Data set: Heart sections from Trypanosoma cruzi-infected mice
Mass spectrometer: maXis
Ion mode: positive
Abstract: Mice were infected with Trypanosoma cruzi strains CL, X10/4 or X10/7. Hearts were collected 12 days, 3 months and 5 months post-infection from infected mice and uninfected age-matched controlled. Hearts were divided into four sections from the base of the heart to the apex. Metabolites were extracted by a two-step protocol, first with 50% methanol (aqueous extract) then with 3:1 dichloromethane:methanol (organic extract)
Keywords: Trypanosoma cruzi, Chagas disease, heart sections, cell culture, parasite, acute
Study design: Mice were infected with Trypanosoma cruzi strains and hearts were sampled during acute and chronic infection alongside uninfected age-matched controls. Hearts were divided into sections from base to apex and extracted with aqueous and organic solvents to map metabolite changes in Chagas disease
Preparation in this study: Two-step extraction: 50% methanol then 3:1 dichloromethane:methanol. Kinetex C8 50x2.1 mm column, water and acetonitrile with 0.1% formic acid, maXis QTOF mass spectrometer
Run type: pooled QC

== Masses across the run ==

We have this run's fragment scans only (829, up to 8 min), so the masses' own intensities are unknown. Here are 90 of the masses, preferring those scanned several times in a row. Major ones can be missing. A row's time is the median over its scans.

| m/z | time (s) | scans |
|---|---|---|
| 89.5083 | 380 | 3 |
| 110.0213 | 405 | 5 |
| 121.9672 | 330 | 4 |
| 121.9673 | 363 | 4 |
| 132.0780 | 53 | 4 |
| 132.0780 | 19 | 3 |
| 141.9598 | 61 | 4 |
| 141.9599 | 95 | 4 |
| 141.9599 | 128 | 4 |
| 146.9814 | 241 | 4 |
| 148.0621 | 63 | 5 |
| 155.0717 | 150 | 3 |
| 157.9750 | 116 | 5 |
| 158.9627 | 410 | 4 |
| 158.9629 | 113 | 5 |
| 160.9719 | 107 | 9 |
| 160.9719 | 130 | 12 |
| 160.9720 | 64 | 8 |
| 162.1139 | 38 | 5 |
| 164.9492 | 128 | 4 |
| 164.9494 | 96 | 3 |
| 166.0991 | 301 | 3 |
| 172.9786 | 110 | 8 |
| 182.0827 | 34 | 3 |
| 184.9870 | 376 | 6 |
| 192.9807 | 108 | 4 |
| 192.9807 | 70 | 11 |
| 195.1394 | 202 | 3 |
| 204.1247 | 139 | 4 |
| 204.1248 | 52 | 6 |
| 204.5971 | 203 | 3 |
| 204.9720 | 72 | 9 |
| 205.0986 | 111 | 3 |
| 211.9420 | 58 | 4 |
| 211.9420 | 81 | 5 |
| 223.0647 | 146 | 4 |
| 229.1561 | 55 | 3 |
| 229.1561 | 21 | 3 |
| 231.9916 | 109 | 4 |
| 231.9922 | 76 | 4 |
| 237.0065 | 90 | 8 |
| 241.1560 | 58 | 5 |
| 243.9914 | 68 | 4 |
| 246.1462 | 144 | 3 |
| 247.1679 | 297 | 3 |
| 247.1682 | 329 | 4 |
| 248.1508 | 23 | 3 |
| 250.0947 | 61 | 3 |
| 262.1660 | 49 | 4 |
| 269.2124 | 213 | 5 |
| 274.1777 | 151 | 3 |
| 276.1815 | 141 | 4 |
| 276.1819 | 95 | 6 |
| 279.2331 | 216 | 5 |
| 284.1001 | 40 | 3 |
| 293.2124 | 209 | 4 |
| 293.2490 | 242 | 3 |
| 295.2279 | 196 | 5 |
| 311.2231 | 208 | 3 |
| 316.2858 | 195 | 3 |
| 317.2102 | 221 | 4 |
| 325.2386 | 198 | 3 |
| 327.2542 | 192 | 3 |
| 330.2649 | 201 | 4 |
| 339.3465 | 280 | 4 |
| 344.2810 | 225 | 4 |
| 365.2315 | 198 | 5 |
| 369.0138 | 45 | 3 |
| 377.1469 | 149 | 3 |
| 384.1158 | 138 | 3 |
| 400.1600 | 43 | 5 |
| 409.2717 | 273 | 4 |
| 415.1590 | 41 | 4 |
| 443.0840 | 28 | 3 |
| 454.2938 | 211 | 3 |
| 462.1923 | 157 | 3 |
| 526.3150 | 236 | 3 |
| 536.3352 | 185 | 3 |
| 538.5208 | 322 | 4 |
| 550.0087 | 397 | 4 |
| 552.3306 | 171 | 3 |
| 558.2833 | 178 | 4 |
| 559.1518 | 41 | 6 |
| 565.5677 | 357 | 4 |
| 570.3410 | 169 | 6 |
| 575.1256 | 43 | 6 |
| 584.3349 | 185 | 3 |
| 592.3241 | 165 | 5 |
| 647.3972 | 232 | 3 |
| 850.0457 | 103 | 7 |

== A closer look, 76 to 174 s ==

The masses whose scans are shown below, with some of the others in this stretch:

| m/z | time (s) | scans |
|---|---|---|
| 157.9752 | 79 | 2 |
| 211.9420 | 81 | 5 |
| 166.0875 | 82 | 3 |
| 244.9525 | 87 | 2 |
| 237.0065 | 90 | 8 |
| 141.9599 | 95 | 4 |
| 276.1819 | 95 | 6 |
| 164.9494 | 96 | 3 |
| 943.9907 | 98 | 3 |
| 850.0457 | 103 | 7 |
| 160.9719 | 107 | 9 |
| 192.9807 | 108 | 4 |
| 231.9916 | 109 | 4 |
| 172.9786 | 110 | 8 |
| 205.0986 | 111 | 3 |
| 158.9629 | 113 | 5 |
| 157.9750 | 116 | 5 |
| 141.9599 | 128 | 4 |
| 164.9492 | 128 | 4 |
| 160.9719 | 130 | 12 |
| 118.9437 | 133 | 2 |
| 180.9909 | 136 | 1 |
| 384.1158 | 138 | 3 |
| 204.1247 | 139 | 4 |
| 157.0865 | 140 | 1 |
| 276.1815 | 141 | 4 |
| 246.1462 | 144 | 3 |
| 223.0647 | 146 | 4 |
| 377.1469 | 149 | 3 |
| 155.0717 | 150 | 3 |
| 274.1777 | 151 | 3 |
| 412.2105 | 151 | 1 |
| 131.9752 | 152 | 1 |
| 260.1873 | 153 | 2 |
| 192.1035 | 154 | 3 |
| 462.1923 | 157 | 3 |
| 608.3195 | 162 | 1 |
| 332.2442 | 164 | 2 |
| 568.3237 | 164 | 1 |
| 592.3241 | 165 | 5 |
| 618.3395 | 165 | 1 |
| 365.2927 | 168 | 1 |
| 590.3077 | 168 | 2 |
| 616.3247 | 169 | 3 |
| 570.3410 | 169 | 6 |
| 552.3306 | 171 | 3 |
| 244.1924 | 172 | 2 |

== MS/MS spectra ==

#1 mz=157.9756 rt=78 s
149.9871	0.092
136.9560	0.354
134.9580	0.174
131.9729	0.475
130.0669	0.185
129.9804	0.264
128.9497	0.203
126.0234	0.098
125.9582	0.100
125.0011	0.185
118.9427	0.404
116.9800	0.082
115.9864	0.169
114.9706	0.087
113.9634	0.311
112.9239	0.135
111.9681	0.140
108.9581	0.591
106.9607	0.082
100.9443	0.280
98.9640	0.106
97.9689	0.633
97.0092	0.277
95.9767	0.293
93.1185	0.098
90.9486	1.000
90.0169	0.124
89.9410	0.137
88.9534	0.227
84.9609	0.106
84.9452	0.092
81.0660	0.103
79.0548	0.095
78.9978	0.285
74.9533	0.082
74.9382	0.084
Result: Likely inorganic or metal-containing ion. Confidence 0.80.

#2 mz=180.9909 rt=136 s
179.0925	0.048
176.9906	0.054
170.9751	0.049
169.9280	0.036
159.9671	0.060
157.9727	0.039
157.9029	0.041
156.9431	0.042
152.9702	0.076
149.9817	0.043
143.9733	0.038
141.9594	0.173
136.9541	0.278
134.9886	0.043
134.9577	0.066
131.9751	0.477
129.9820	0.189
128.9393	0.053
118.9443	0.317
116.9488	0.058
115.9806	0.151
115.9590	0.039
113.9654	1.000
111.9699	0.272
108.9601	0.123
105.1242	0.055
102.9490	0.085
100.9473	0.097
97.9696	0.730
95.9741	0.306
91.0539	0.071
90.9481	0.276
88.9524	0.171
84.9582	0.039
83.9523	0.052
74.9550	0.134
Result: Likely inorganic or metal-containing ion. Confidence 0.80.

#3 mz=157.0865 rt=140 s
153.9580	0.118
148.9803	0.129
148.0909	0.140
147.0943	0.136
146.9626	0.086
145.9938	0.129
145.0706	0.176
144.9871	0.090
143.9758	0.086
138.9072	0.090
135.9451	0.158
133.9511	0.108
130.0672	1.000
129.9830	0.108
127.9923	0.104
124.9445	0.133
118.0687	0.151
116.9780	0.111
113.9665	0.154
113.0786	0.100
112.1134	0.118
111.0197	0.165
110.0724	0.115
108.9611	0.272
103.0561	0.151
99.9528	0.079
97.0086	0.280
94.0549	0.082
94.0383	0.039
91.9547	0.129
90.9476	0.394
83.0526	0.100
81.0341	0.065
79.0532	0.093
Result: Ion formula probably C8H13O3+. Another ion of the same compound would help confirm this. Much of the strong signal is not assigned to this ion.

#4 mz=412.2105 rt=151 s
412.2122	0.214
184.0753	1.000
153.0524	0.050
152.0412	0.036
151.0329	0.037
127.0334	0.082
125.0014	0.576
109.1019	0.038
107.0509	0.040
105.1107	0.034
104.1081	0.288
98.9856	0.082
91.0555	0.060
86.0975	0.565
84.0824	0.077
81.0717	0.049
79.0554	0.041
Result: A weak lead: LPC 9:1;O, C17H34NO8P, [M+H]+. Confidence 0.50.
Fragment ions:
- m/z 412.2122 C17H35NO8P+ (precursor)
- m/z 184.0753 C5H15NO4P+
- m/z 125.0014 C2H6O4P+
- m/z 107.0509 C7H7O+
- m/z 104.1081 C5H14NO+
- m/z 98.9856 H4O4P+
- m/z 91.0555 C7H7+
- m/z 86.0975 C5H12N+
- m/z 84.0824 C5H10N+
- m/z 81.0717 C6H9+
- m/z 79.0554 C6H7+

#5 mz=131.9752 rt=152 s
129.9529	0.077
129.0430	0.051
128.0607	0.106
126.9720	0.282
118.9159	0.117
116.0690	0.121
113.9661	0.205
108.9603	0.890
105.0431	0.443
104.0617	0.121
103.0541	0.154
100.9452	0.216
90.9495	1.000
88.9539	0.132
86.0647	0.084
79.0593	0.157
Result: Likely inorganic or metal-containing ion. A better scan would help confirm this. Confidence 0.51.

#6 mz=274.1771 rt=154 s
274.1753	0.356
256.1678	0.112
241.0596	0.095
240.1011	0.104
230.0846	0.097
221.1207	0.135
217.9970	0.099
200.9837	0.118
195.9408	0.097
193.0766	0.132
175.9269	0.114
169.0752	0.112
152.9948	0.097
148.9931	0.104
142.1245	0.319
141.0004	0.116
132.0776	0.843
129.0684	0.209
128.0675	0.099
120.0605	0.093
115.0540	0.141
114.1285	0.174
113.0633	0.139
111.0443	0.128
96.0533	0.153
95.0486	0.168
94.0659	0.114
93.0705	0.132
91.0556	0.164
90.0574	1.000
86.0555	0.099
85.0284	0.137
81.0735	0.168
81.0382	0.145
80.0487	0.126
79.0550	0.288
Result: Ion formula probably C12H24N3O4+. A better scan would help confirm this. Confidence 0.72.
Fragment ions:
- m/z 256.1678 C12H22N3O3+
- m/z 142.1245 C8H16NO+
- m/z 132.0776 C4H10N3O2+
- m/z 129.0684 C5H9N2O2+
- m/z 115.0540 C9H7+
- m/z 114.1285 C7H16N+
- m/z 111.0443 C6H7O2+
- m/z 94.0659 C6H8N+
- m/z 93.0705 C7H9+
- m/z 91.0556 C7H7+
- m/z 90.0574 C3H8NO2+
- m/z 85.0284 C4H5O2+
- m/z 80.0487 C5H6N+
- m/z 79.0550 C6H7+

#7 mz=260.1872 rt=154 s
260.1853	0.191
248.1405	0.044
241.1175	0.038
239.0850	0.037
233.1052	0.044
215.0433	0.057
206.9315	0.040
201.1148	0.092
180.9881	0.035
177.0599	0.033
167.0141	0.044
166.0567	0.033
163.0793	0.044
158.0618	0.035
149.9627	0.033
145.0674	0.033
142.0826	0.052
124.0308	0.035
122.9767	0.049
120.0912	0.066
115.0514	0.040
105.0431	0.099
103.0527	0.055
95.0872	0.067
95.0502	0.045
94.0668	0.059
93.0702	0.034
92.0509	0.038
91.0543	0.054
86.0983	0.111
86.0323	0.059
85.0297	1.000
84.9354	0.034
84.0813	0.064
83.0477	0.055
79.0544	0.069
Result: Ion formula probably C13H26NO4+. Confidence 0.79.
Fragment ions:
- m/z 260.1853 C13H26NO4+ (precursor)
- m/z 201.1148 C10H17O4+
- m/z 95.0872 C7H11+
- m/z 95.0502 C6H7O+
- m/z 94.0668 C6H8N+
- m/z 91.0543 C7H7+
- m/z 86.0983 C5H12N+
- m/z 85.0297 C4H5O2+
- m/z 84.0813 C5H10N+
- m/z 79.0544 C6H7+

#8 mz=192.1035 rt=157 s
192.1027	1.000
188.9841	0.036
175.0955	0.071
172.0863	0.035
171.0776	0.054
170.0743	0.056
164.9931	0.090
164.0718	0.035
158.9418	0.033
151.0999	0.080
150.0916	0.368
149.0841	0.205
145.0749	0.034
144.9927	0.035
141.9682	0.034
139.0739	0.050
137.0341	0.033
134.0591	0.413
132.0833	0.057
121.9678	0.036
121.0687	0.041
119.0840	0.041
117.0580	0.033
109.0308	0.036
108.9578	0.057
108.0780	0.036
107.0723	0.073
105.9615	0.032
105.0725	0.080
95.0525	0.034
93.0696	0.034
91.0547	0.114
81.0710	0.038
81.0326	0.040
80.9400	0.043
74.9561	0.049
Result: Ion formula probably C11H14NO2+. Confidence 0.73.
Fragment ions:
- m/z 192.1027 C11H14NO2+ (precursor)
- m/z 164.0718 C9H10NO2+
- m/z 150.0916 C9H12NO+
- m/z 132.0833 C9H10N+
- m/z 109.0308 C6H5O2+
- m/z 105.0725 C8H9+
- m/z 93.0696 C7H9+
- m/z 91.0547 C7H7+
- m/z 81.0710 C6H9+
- m/z 81.0326 C5H5O+

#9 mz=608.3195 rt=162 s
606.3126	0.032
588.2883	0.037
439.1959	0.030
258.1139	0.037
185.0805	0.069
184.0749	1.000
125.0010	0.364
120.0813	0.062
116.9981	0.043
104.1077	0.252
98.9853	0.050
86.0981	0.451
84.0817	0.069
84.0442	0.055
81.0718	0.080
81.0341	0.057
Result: Ion formula probably C28H51NO11P+. A better scan would help confirm this. Confidence 0.68.
Possible structures for C28H50NO11P [M+H]+ (probability):
- 2-(prostaglandin G2)-glycero-3-phosphocholine, CCCCCC(C=CC1C2CC(OO2)C1CC=CCCCC(=O)OC(CO)COP(=O)([O-])OCC[N+](C)(C)C)OO: 0.28
- something else: 0.72
Fragment ions:
- m/z 184.0749 C5H15NO4P+
- m/z 125.0010 C2H6O4P+
- m/z 120.0813 C8H10N+
- m/z 104.1077 C5H14NO+
- m/z 98.9853 H4O4P+
- m/z 86.0981 C5H12N+
- m/z 84.0817 C5H10N+
- m/z 84.0442 C4H6NO+
- m/z 81.0718 C6H9+
- m/z 81.0341 C5H5O+

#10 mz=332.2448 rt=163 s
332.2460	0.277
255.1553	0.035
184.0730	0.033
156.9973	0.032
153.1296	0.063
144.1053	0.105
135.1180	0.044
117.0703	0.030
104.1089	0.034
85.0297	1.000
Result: Ion formula probably C17H34NO5+. A better scan would help confirm this. Confidence 0.72.
Fragment ions:
- m/z 332.2460 C17H34NO5+ (precursor)
- m/z 153.1296 C10H17O+
- m/z 135.1180 C10H15+
- m/z 85.0297 C4H5O2+

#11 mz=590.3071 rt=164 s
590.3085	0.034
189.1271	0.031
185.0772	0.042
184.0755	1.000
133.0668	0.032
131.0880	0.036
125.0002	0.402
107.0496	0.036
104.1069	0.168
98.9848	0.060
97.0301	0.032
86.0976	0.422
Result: Ion formula probably C26H50NNaO10P+. Confidence 0.87. Class: Glycerophospholipids. Another ion of the same compound would help confirm this.
Fragment ions:
- m/z 590.3085 C26H50NNaO10P+ (precursor)
- m/z 104.1069 C5H14NO+
- m/z 86.0976 C5H12N+

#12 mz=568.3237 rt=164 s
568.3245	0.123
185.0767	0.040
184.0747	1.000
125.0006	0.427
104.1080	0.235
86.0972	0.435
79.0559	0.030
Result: A weak lead: PC 18:1;O2, C26H50NO10P, [M+H]+. Confidence 0.86.
Fragment ions:
- m/z 568.3245 C26H51NO10P+ (precursor)
- m/z 184.0747 C5H15NO4P+
- m/z 125.0006 C2H6O4P+
- m/z 104.1080 C5H14NO+
- m/z 86.0972 C5H12N+

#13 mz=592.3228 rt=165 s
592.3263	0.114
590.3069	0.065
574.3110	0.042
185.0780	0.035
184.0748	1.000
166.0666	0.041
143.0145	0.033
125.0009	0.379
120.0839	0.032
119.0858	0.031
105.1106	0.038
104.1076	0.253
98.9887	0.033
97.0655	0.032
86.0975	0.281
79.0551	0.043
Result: [M+H]+ of C28H50NO10P; a weak lead is 2-(prostaglandin H2)-glycero-3-phosphocholine, CCCCCC(O)C=CC1C2CC(OO2)C1CC=CCCCC(=O)OC(CO)COP(=O)([O-])OCC[N+](C)(C)C or something close to it. Confidence 0.51. Class: Fatty Acyls.
Possible structures for C28H50NO10P [M+H]+ (probability):
- 2-(prostaglandin H2)-glycero-3-phosphocholine, CCCCCC(O)C=CC1C2CC(OO2)C1CC=CCCCC(=O)OC(CO)COP(=O)([O-])OCC[N+](C)(C)C: 0.16
- 2-(prostaglandin E2)-glycero-3-phosphocholine, CCCCCC(O)C=CC1C(O)CC(=O)C1CC=CCCCC(=O)OC(CO)COP(=O)([O-])OCC[N+](C)(C)C: 0.12
- something else: 0.72
Fragment ions:
- m/z 592.3263 C28H51NO10P+ (precursor)
- m/z 184.0748 C5H15NO4P+
- m/z 166.0666 C12H8N+
- m/z 125.0009 C2H6O4P+
- m/z 104.1076 C5H14NO+
- m/z 86.0975 C5H12N+
- m/z 79.0551 C6H7+

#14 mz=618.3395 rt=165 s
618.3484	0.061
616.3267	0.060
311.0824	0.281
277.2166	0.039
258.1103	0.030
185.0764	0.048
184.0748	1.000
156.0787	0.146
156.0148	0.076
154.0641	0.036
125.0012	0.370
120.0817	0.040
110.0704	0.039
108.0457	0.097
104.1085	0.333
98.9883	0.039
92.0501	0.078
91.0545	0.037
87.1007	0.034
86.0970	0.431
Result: A weak lead: PC 22:4;O2, C30H52NO10P, [M+H]+. Confidence 0.63.
Fragment ions:
- m/z 618.3484 C30H53NO10P+ (precursor)
- m/z 184.0748 C5H15NO4P+
- m/z 156.0787 C4H15NO3P+
- m/z 156.0148 C2H6NO7+
- m/z 125.0012 C2H6O4P+
- m/z 120.0817 C8H10N+
- m/z 108.0457 C6H6NO+
- m/z 104.1085 C5H14NO+
- m/z 92.0501 C6H6N+
- m/z 86.0970 C5H12N+

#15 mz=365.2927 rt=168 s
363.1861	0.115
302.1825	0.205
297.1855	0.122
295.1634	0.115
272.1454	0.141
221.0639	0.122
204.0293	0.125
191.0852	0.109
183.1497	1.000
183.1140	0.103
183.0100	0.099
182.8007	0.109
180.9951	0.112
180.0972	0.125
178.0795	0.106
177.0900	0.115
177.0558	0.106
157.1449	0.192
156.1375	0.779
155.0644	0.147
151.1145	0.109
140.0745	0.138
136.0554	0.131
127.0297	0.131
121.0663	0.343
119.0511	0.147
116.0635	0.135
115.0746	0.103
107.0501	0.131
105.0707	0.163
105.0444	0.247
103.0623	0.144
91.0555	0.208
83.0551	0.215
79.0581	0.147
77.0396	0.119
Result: Ion formula probably C20H37N4O2+. A better scan would help confirm this. Confidence 0.86.
Fragment ions:
- m/z 183.1497 C10H19N2O+
- m/z 183.1140 C9H15N2O2+
- m/z 157.1449 C7H17N4+
- m/z 151.1145 C10H15O+
- m/z 121.0663 C8H9O+
- m/z 119.0511 C8H7O+
- m/z 107.0501 C7H7O+
- m/z 105.0707 C8H9+
- m/z 105.0444 C6H5N2+
- m/z 91.0555 C7H7+
- m/z 77.0396 C6H5+

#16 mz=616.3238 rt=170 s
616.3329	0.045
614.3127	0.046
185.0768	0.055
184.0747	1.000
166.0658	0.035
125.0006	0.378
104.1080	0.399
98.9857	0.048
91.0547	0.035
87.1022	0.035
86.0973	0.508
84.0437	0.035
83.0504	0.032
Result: A weak lead: LPC 22:6;O3, C30H50NO10P, [M+H]+. Confidence 0.66.
Fragment ions:
- m/z 616.3329 C30H51NO10P+ (precursor)
- m/z 184.0747 C5H15NO4P+
- m/z 125.0006 C2H6O4P+
- m/z 104.1080 C5H14NO+
- m/z 98.9857 H4O4P+
- m/z 86.0973 C5H12N+

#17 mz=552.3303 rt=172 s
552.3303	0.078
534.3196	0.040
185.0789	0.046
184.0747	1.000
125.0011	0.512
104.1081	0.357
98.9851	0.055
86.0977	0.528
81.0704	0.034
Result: A weak lead: PC 18:1;O, C26H50NO9P, [M+H]+. Confidence 0.75.
Fragment ions:
- m/z 552.3303 C26H51NO9P+ (precursor)
- m/z 184.0747 C5H15NO4P+
- m/z 125.0011 C2H6O4P+
- m/z 104.1081 C5H14NO+
- m/z 98.9851 H4O4P+
- m/z 86.0977 C5H12N+

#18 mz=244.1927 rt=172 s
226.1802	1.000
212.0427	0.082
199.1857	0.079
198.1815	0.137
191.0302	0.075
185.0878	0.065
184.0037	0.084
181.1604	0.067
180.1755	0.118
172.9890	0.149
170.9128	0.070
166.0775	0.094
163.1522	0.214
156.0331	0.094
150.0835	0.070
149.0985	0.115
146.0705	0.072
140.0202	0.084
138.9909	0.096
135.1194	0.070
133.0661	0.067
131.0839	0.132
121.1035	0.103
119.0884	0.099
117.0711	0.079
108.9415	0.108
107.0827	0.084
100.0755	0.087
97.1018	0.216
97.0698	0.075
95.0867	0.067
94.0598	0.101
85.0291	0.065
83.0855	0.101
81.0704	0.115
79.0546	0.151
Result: Likely formula C13H25NO3 ([M+H]+, ion C13H26NO3+). Confidence 0.78.
Possible structures for C13H25NO3 [M+H]+ (probability):
- N-Undecanoylglycine, CCCCCCCCCCC(=O)NCC(=O)O: 0.45
- something else: 0.55
Fragment ions:
- m/z 226.1802 C13H24NO2+
- m/z 181.1604 C12H21O+
- m/z 180.1755 C12H22N+
- m/z 149.0985 C10H13O+
- m/z 135.1194 C10H15+
- m/z 133.0661 C9H9O+
- m/z 121.1035 C9H13+
- m/z 119.0884 C9H11+
- m/z 117.0711 C9H9+
- m/z 100.0755 C5H10NO+
- m/z 97.1018 C7H13+
- m/z 95.0867 C7H11+
- m/z 85.0291 C4H5O2+
- m/z 83.0855 C6H11+
- m/z 81.0704 C6H9+
- m/z 79.0546 C6H7+

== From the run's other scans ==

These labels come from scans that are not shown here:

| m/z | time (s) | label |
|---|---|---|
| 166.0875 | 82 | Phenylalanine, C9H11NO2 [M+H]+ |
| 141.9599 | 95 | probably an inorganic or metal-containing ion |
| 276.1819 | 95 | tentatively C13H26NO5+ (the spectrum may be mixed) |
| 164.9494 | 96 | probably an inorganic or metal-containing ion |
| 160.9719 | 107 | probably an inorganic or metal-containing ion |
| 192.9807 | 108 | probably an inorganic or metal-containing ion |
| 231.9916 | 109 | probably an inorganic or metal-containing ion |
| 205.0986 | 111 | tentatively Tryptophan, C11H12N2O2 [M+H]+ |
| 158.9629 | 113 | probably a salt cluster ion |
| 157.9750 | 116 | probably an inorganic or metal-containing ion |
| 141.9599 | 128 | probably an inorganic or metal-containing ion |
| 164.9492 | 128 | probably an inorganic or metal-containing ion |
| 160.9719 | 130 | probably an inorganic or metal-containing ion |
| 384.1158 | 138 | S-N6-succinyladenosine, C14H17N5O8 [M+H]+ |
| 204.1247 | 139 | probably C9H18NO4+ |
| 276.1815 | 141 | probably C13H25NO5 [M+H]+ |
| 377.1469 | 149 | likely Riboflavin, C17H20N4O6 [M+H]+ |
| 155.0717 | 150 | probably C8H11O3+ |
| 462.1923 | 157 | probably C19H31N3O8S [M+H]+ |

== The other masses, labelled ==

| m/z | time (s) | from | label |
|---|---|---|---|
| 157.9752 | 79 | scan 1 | probably an inorganic or metal-containing ion |
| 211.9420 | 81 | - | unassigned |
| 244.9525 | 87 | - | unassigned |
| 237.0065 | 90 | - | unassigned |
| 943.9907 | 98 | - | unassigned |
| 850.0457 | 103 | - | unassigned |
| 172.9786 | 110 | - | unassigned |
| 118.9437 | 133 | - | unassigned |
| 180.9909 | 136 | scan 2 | probably an inorganic or metal-containing ion |
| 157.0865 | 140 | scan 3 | tentatively C8H13O3+ (the spectrum may be mixed) |
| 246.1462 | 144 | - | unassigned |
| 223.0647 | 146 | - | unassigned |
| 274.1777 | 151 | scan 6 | tentatively C12H24N3O4+ |
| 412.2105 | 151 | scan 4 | tentatively LPC 9:1;O, C17H34NO8P [M+H]+ |
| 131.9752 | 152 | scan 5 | probably an inorganic or metal-containing ion |
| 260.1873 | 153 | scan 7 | tentatively C13H26NO4+ |
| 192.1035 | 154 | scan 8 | tentatively C11H14NO2+ |
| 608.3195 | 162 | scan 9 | tentatively C28H51NO11P+ |
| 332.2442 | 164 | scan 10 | tentatively C17H34NO5+ |
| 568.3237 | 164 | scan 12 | tentatively PC 18:1;O2, C26H50NO10P [M+H]+ |
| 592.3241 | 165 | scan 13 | tentatively 2-(prostaglandin H2)-glycero-3-phosphocholine or an isomer, C28H50NO10P [M+H]+ |
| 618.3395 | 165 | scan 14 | tentatively PC 22:4;O2, C30H52NO10P [M+H]+ |
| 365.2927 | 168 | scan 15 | tentatively C20H37N4O2+ |
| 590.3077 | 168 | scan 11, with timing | probably [M+Na]+ of the molecule that gives 568.3237 (tentatively PC 18:1;O2) |
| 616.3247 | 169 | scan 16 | tentatively LPC 22:6;O3, C30H50NO10P [M+H]+ |
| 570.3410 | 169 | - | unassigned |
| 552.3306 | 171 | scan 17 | tentatively PC 18:1;O, C26H50NO9P [M+H]+ |
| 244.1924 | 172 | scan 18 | probably C13H25NO3 [M+H]+ |

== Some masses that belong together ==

- At 164 s, 2 masses probably come from one molecule, tentatively PC 18:1;O2 (C26H50NO10P): 568.3237 [M+H]+ and 590.3077 [M+Na]+.